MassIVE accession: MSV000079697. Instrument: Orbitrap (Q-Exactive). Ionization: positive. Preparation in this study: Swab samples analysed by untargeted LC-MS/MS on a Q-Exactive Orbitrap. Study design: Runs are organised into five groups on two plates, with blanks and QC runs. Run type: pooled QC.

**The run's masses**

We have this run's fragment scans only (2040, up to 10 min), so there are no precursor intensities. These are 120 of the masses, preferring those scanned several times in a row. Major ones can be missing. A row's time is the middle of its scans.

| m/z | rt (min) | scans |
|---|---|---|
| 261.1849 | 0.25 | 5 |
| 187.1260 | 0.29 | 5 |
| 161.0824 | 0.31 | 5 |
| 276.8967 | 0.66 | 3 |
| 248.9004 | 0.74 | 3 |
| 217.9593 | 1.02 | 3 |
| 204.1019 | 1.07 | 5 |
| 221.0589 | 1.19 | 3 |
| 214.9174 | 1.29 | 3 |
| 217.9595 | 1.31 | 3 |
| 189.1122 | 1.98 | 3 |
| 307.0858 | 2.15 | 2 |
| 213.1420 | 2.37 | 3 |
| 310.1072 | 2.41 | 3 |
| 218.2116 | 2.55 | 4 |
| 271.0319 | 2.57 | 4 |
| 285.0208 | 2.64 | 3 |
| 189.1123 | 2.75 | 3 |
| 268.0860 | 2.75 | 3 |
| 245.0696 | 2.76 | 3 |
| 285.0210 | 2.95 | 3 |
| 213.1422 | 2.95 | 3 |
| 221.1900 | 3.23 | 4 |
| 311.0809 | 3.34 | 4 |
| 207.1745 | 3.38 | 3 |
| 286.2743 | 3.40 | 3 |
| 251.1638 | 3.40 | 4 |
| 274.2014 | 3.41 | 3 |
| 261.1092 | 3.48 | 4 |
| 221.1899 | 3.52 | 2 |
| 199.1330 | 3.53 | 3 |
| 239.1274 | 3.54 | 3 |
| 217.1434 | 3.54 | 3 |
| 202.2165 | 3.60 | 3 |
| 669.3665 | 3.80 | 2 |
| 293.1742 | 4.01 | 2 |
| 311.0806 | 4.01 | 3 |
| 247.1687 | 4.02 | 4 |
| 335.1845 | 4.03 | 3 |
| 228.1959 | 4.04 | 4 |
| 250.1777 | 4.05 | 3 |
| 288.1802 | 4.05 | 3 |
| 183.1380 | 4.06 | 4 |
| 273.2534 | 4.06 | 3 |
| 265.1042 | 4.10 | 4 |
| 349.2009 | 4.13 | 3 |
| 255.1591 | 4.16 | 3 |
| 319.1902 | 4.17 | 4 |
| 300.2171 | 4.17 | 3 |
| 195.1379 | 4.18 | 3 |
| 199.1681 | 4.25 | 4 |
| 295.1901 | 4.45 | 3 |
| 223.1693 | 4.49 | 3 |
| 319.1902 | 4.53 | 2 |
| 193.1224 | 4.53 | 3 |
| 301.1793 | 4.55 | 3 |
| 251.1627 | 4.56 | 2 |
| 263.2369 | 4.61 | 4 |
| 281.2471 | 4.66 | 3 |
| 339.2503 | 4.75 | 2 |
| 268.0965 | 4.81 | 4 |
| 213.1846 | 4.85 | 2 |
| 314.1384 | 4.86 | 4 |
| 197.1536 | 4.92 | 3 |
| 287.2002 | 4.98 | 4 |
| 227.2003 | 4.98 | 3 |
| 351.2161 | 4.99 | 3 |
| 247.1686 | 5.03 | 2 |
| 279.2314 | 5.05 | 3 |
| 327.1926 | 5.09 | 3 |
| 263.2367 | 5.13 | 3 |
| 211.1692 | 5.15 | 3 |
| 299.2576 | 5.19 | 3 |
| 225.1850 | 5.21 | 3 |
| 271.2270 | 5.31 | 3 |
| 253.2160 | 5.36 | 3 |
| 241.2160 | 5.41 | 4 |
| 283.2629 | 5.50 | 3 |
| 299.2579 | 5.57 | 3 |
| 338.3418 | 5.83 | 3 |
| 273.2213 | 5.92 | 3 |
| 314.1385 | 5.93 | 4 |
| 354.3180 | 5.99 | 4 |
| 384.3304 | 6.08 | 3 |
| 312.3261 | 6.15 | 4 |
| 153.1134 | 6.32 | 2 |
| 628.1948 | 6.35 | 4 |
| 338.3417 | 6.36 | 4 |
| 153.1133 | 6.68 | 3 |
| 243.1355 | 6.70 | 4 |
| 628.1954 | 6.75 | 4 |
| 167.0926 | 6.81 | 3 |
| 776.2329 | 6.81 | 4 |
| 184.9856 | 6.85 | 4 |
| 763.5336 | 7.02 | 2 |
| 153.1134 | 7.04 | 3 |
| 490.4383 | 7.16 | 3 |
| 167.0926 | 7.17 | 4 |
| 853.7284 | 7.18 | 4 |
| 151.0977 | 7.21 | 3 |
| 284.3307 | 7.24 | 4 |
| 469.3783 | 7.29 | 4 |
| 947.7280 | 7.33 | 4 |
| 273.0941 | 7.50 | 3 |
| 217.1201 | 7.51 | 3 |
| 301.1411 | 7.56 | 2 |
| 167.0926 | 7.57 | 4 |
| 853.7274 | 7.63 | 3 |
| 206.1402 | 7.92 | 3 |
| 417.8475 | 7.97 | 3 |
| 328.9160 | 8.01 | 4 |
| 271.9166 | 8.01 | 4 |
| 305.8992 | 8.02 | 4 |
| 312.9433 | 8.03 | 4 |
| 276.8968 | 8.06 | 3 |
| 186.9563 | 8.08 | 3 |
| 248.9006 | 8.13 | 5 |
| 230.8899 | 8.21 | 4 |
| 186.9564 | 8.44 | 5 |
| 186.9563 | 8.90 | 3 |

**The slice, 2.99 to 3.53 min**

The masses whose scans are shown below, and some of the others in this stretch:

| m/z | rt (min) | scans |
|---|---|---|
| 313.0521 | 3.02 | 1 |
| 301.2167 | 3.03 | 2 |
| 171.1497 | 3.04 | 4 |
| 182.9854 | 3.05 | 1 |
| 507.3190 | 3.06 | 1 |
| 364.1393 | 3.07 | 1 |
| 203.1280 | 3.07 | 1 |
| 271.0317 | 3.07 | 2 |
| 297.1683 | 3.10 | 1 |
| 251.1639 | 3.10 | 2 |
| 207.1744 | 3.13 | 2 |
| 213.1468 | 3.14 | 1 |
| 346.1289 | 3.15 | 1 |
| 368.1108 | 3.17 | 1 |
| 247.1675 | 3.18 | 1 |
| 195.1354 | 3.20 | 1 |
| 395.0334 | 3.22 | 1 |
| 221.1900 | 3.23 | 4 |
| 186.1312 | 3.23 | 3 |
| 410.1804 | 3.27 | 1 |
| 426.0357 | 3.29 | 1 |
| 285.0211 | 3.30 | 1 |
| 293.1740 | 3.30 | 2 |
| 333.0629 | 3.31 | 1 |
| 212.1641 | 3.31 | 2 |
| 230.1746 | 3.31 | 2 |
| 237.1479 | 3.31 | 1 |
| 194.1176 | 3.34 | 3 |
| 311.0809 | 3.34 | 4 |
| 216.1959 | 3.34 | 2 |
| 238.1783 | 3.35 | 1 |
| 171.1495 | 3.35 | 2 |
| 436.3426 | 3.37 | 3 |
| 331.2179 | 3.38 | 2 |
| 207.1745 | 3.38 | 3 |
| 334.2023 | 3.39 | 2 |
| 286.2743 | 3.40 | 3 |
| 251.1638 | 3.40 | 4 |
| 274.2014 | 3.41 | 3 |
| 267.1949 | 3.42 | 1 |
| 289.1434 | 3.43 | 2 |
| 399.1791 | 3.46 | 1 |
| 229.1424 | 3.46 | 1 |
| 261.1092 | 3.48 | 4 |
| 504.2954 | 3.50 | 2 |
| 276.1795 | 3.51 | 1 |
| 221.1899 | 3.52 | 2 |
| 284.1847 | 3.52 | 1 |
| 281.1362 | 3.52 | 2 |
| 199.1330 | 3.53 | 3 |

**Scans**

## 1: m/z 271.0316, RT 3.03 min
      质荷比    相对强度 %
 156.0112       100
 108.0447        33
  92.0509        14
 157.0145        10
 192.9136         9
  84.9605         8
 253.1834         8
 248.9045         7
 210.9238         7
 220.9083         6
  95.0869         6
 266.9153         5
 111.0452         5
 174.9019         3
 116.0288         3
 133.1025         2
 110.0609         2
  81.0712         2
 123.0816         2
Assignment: [M+H]+ of C9H10N4O2S2, probably sulfamethizole, Cc1nnc(NS(=O)(=O)c2ccc(N)cc2)s1. A better scan would help confirm this. Confidence 0.73.
Assigned peaks: m/z 108.0447 C6H6NO+; m/z 111.0452 C6H7O2+; m/z 156.0112 C6H6NO2S+ (piece *S(=O)(=O)c1ccc(N)cc1)
Structure candidates for C9H10N4O2S2 [M+H]+, most likely first: 73% sulfamethizole, Cc1nnc(NS(=O)(=O)c2ccc(N)cc2)s1; 6% Cc1nsc(NS(=O)(=O)c2ccc(N)cc2)n1; 21% other

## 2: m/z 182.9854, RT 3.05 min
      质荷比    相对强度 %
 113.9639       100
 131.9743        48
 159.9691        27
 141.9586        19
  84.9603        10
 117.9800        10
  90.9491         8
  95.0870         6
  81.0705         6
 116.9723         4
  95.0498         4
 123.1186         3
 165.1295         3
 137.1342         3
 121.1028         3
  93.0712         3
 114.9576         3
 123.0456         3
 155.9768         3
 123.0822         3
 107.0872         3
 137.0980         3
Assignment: Likely inorganic or metal-containing ion. Confidence 0.80.

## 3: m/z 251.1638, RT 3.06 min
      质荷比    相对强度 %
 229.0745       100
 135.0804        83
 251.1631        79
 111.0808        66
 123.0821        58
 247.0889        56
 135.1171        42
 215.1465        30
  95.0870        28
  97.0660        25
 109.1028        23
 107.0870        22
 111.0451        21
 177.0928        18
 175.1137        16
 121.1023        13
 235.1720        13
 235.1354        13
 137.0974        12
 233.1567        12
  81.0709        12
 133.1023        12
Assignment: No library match. No formula scored well. Fragments with one fitting formula: 135.1171 C10H15+, 111.0808 C7H11O+.

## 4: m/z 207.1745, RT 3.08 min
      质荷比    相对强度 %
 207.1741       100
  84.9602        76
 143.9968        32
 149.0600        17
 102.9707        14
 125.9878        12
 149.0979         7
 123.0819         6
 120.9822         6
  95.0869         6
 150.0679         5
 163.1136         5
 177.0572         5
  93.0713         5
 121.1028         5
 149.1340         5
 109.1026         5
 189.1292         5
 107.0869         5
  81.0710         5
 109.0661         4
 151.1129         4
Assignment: Ion C14H23O+, likely [M+H]+ of C14H22O; structure open. Some main peaks are unassigned, so the spectrum may be mixed.

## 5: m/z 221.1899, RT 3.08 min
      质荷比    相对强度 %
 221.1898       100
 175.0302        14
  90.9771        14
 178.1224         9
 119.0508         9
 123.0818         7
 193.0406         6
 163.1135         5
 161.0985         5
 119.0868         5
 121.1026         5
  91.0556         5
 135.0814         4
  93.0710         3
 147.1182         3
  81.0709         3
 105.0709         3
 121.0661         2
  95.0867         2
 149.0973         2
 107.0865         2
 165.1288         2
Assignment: Ion C15H25O+, likely [M+H]+ of C15H24O; structure open.

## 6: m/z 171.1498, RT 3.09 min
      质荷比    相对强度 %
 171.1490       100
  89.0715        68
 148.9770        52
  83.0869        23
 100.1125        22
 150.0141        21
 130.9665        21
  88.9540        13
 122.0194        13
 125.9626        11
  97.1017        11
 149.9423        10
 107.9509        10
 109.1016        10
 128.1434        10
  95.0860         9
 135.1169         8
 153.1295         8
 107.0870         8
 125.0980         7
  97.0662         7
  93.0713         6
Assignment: Ion C9H19N2O+, likely [M+H]+ of C9H18N2O; structure open.

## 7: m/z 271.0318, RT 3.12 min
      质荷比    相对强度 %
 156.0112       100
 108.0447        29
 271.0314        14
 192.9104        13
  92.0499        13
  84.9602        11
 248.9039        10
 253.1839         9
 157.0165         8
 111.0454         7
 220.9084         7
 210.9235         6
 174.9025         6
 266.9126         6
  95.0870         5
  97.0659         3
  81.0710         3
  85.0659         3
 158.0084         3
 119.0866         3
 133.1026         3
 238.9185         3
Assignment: [M+H]+ of C9H10N4O2S2; best candidate, uncertain: sulfamethizole, Cc1nnc(NS(=O)(=O)c2ccc(N)cc2)s1. Confidence 0.67.
Assigned peaks: m/z 92.0499 C6H6N+; m/z 108.0447 C6H6NO+; m/z 156.0112 C6H6NO2S+; m/z 271.0314 precursor
Structure candidates for C9H10N4O2S2 [M+H]+, most likely first: 67% sulfamethizole, Cc1nnc(NS(=O)(=O)c2ccc(N)cc2)s1; 7% Cc1nsc(NS(=O)(=O)c2ccc(N)cc2)n1; 26% other

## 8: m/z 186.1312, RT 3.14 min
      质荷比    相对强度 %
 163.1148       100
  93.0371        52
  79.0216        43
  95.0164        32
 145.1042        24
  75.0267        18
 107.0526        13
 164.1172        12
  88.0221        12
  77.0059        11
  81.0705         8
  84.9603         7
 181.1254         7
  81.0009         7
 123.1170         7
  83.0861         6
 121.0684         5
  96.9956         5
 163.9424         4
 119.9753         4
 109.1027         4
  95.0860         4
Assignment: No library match. No formula scored well. Fragments with one fitting formula: 123.1170 C9H15+, 83.0861 C6H11+, 81.0705 C6H9+.

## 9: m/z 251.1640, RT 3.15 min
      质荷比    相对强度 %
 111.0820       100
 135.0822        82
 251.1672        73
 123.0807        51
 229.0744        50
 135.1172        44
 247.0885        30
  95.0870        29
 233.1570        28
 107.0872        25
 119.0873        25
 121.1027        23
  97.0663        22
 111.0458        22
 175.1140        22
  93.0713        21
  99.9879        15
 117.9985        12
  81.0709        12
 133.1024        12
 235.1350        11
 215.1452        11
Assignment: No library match. No formula scored well. Fragments with one fitting formula: 135.1172 C10H15+, 123.0807 C8H11O+.

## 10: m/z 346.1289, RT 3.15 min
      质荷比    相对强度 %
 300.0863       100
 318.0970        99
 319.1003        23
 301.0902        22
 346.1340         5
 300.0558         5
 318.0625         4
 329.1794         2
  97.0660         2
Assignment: Ion C18H20NO6+, likely [M+H]+ of C18H19NO6; structure open. Confidence 0.95.
Assigned peaks: m/z 300.0863 C16H14NO5+ loss of C2H6O; m/z 318.0970 C16H16NO6+ loss of C2H4

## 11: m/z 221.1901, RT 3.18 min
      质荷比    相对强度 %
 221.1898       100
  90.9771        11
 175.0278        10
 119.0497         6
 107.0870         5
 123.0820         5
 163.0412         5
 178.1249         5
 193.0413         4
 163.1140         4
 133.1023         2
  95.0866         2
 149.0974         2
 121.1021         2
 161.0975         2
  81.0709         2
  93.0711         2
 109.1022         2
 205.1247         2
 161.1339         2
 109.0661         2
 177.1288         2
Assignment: Ion C15H25O+, likely [M+H]+ of C15H24O; structure open.

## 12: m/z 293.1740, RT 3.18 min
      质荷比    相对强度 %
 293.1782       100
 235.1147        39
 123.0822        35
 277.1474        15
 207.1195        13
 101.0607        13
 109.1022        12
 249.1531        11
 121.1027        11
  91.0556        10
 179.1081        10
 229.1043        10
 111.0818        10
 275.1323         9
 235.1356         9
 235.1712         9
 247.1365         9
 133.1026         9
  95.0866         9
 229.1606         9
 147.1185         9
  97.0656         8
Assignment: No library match. No formula scored well. Fragments with one fitting formula: 109.1022 C8H13+, 101.0607 C5H9O2+, 97.0656 C6H9O+.

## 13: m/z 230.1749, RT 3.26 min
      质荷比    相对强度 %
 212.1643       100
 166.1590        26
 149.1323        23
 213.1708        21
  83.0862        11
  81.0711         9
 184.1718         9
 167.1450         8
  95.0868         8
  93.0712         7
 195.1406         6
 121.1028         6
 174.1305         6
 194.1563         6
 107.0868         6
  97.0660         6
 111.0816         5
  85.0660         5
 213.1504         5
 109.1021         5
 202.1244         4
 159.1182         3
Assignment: Ion formula C12H24NO3+; adduct and structure open. A better scan would help confirm this. Confidence 0.98.
Assigned peaks: m/z 81.0711 C6H9+; m/z 83.0862 C6H11+; m/z 85.0660 C5H9O+; m/z 97.0660 C6H9O+; m/z 107.0868 C8H11+; m/z 109.1021 C8H13+; m/z 111.0816 C7H11O+; m/z 149.1323 C11H17+; m/z 166.1590 C11H20N+ loss of CH2O2 + H2O; m/z 212.1643 C12H22NO2+ loss of H2O

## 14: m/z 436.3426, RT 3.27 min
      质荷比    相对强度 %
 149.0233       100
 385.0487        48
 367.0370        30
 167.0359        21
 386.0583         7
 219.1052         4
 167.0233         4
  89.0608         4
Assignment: Ion C26H46NO4+, likely [M+NH4]+ of C26H42O4; structure open. Confidence 0.76. Class: Benzene and substituted derivatives.
Assigned peaks: m/z 149.0233 C8H5O3+
Structure candidates for C26H42O4 [M+NH4]+, most likely first: 7% Dinonyl phthalate, CCCCCCCCCOC(=O)c1ccccc1C(=O)OCCCCCCCCC; 4% bis[(2R)-nonan-2-yl] benzene-1,4-dicarboxylate, CCCCCCCC(C)OC(=O)c1ccc(C(=O)OC(C)CCCCCCC)cc1; 4% dinonan-2-yl benzene-1,3-dicarboxylate, CCCCCCCC(C)OC(=O)c1cccc(C(=O)OC(C)CCCCCCC)c1; 4% Di(2,6-dimethyl-4-heptyl) phthalate, CC(C)CC(CC(C)C)OC(=O)c1ccccc1C(=O)OC(CC(C)C)CC(C)C; 3% bis(2-ethylheptyl) benzene-1,2-dicarboxylate, CCCCCC(CC)COC(=O)c1ccccc1C(=O)OCC(CC)CCCCC; 78% other

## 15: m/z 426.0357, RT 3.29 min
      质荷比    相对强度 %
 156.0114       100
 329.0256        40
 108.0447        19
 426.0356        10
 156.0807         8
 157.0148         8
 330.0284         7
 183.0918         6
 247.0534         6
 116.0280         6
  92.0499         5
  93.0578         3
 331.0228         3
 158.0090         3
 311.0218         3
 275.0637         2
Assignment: Ion C15H16N5O4S3+, likely [M+H]+ of C15H15N5O4S3; structure open. Confidence 1.00.
Assigned peaks: m/z 92.0499 C6H6N+; m/z 108.0447 C6H6NO+; m/z 116.0280 C3H6N3S+; m/z 156.0114 C6H6NO2S+; m/z 156.0807 C11H10N+; m/z 247.0534 C12H11N2O2S+; m/z 329.0256 C10H11N5O4S2+•; m/z 426.0356 precursor
Structure candidates for C15H15N5O4S3 [M+H]+, most likely first: 22% Cc1nnc(NS(=O)(=O)c2ccc(NS(=O)(=O)c3ccc(N)cc3)cc2)s1 (in silico); 78% other

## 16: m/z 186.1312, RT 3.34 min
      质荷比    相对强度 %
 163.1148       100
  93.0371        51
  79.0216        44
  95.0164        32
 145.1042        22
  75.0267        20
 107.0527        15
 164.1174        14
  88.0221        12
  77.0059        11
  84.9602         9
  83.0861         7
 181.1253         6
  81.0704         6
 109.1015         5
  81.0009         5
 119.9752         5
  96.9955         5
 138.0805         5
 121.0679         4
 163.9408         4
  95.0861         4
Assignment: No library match. No formula scored well. Fragments with one fitting formula: 109.1015 C8H13+, 83.0861 C6H11+, 81.0704 C6H9+.

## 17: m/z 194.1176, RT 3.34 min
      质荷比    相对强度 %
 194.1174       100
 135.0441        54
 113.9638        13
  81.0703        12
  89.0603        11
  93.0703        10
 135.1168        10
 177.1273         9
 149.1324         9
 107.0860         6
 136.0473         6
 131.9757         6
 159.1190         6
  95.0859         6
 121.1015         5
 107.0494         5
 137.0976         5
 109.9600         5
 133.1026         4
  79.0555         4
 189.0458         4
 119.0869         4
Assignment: Ion formula C11H16NO2+; adduct and structure open. Confidence 0.99.
Assigned peaks: m/z 81.0703 C6H9+; m/z 93.0703 C7H9+; m/z 95.0859 C7H11+ loss of C4H5NO2; m/z 107.0494 C7H7O+ loss of C4H9NO; m/z 107.0860 C8H11+ loss of C3H5NO2; m/z 135.0441 C8H7O2+ loss of C3H9N; m/z 135.1168 C10H15+ loss of CHNO2; m/z 194.1174 precursor

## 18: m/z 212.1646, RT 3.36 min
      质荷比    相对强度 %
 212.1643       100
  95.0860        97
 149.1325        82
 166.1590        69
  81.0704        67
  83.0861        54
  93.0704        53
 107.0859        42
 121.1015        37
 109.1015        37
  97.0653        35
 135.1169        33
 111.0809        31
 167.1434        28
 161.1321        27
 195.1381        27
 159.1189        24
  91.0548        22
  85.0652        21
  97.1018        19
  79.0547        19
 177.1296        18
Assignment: Ion formula C12H22NO2+; adduct and structure open. Confidence 1.00.
Assigned peaks: m/z 79.0547 C6H7+; m/z 81.0704 C6H9+; m/z 83.0861 C6H11+; m/z 85.0652 C5H9O+; m/z 91.0548 C7H7+; m/z 93.0704 C7H9+; m/z 95.0860 C7H11+; m/z 97.0653 C6H9O+; m/z 97.1018 C7H13+; m/z 107.0859 C8H11+; m/z 109.1015 C8H13+; m/z 111.0809 C7H11O+; m/z 135.1169 C10H15+ loss of C2H7NO2; m/z 149.1325 C11H17+ loss of CH5NO2; m/z 166.1590 C11H20N+ loss of CH2O2; m/z 167.1434 C11H19O+ loss of CH3NO; m/z 195.1381 C12H19O2+ loss of NH3; m/z 212.1643 precursor

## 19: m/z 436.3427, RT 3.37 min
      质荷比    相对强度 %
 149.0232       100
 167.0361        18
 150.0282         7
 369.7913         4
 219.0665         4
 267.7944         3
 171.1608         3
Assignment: Ion formula C26H46NO4+; adduct and structure open. A better scan would help confirm this. Confidence 0.92.
Assigned peaks: m/z 149.0232 C8H5O3+
Structure candidates for C26H42O4 [M+NH4]+, most likely first: 20% Dinonyl phthalate, CCCCCCCCCOC(=O)c1ccccc1C(=O)OCCCCCCCCC; 7% 2-octadecoxycarbonylbenzoic acid, CCCCCCCCCCCCCCCCCCOC(=O)c1ccccc1C(=O)O; 5% 2-(16-methylheptadecan-7-yloxycarbonyl)benzoic acid, CCCCCCC(CCCCCCCCC(C)C)OC(=O)c1ccccc1C(=O)O; 3% Octyl decyl phthalate, CCCCCCCCCCOC(=O)c1ccccc1C(=O)OCCCCCCCC; 3% 2-(16-methylheptadecan-5-yloxycarbonyl)benzoic acid, CCCCC(CCCCCCCCCCC(C)C)OC(=O)c1ccccc1C(=O)O; 62% other

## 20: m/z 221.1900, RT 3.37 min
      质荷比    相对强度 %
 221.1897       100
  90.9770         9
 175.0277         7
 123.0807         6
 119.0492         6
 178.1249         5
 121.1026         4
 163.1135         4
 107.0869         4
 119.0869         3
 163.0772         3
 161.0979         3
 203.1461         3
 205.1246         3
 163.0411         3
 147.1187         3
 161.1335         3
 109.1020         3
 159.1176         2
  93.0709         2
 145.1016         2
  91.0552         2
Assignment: Ion C15H25O+, likely [M+H]+ of C15H24O; structure open.

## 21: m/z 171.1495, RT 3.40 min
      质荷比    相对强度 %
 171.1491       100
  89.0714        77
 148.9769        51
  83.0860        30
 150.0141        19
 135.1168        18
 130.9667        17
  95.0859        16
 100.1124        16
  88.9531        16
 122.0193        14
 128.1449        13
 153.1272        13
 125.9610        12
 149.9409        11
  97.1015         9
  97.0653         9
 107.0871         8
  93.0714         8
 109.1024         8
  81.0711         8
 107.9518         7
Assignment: Ion C9H19N2O+, likely [M+H]+ of C9H18N2O; structure open.

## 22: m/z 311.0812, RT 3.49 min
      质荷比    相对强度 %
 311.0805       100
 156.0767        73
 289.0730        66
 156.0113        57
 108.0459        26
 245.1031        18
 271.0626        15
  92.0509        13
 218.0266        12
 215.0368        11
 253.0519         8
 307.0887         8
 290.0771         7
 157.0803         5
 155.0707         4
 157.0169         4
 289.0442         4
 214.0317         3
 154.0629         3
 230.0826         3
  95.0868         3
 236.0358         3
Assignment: [M+H]+ of C12H14N4O4S; best candidate, uncertain: Sulfadimethoxine, COc1cc(NS(=O)(=O)c2ccc(N)cc2)nc(OC)n1. A better scan would help confirm this. Confidence 0.51.
Assigned peaks: m/z 155.0707 C8H11O3+; m/z 156.0113 C6H6NO2S+; m/z 156.0767 C6H10N3O2+; m/z 215.0368 C7H9N3O3S+•; m/z 245.1031 C12H13N4O2+ loss of H2O2S; m/z 253.0519 C10H11N3O3S+•; m/z 271.0626 C10H13N3O4S+•; m/z 311.0805 precursor
Structure candidates for C12H14N4O4S [M+H]+, most likely first: 51% Sulfadimethoxine, COc1cc(NS(=O)(=O)c2ccc(N)cc2)nc(OC)n1; 11% sulphamoprine, COc1cc(OC)nc(NS(=O)(=O)c2ccc(N)cc2)n1; 11% Sulfadoxine, COc1ncnc(NS(=O)(=O)c2ccc(N)cc2)c1OC; 27% other

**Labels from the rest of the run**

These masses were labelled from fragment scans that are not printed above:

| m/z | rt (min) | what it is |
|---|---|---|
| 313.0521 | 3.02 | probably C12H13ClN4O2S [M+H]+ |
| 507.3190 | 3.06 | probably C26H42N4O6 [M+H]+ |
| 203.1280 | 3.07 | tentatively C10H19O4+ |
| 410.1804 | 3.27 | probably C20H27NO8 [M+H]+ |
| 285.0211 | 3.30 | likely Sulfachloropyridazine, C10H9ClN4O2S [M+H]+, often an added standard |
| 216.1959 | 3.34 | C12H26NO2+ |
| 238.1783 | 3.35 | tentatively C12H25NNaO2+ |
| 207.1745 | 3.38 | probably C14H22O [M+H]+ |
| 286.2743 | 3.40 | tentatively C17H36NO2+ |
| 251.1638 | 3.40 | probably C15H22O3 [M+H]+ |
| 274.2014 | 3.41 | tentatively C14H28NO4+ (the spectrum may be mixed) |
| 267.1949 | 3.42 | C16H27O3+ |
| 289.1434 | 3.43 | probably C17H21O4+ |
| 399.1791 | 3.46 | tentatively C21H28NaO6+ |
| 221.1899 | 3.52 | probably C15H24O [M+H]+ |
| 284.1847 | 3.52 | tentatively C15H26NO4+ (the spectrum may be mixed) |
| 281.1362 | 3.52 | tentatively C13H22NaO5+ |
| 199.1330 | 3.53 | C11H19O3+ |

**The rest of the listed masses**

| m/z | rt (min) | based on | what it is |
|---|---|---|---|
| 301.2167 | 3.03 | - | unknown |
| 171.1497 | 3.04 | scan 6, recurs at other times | probably C9H18N2O [M+H]+ (perhaps background, or a peak's tail) |
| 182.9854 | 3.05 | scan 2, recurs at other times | probably an inorganic or metal-containing ion (perhaps background, or a peak's tail) |
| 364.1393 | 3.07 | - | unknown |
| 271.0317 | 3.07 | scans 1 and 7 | likely sulfamethizole, C9H10N4O2S2 [M+H]+, often an added standard |
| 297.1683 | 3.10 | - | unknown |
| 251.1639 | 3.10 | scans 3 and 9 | unknown |
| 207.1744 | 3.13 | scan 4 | probably C14H22O [M+H]+ (the spectrum may be mixed) |
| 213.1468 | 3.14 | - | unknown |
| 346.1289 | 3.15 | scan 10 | probably C18H19NO6 [M+H]+ |
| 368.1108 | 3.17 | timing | probably [M+Na]+ of the molecule that gives 346.1289 (C18H19NO6) |
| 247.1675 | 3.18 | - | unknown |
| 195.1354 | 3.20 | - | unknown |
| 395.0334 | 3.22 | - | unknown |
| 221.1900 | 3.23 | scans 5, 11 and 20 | probably C15H24O [M+H]+ |
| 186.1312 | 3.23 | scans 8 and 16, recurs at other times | unknown (perhaps background, or a peak's tail) |
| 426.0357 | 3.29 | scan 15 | probably C15H15N5O4S3 [M+H]+ |
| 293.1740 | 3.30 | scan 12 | unknown |
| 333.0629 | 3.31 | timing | probably [M+Na]+ of the molecule that gives 311.0809 (tentatively Sulfadimethoxine), often an added standard |
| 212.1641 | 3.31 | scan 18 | C12H22NO2+ |
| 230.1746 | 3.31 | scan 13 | probably C12H24NO3+ |
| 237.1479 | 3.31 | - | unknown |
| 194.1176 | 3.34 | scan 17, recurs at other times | C11H16NO2+ (perhaps background, or a peak's tail) |
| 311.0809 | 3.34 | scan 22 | tentatively Sulfadimethoxine, C12H14N4O4S [M+H]+, often an added standard |
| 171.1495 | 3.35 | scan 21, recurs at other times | probably C9H18N2O [M+H]+ (perhaps background, or a peak's tail) |
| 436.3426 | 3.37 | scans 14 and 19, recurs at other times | probably C26H42O4 [M+NH4]+ (perhaps background, or a peak's tail) |
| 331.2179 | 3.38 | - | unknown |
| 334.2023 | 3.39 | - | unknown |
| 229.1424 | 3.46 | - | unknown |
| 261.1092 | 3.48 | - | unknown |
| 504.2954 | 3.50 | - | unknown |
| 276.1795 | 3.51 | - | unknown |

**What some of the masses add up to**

- At 3.15 min, 2 masses probably come from one molecule, C18H19NO6: 346.1289 [M+H]+ and 368.1108 [M+Na]+.
- At 3.34 min, 2 masses probably come from one molecule, tentatively Sulfadimethoxine (C12H14N4O4S), often an added standard: 311.0809 [M+H]+ and 333.0629 [M+Na]+.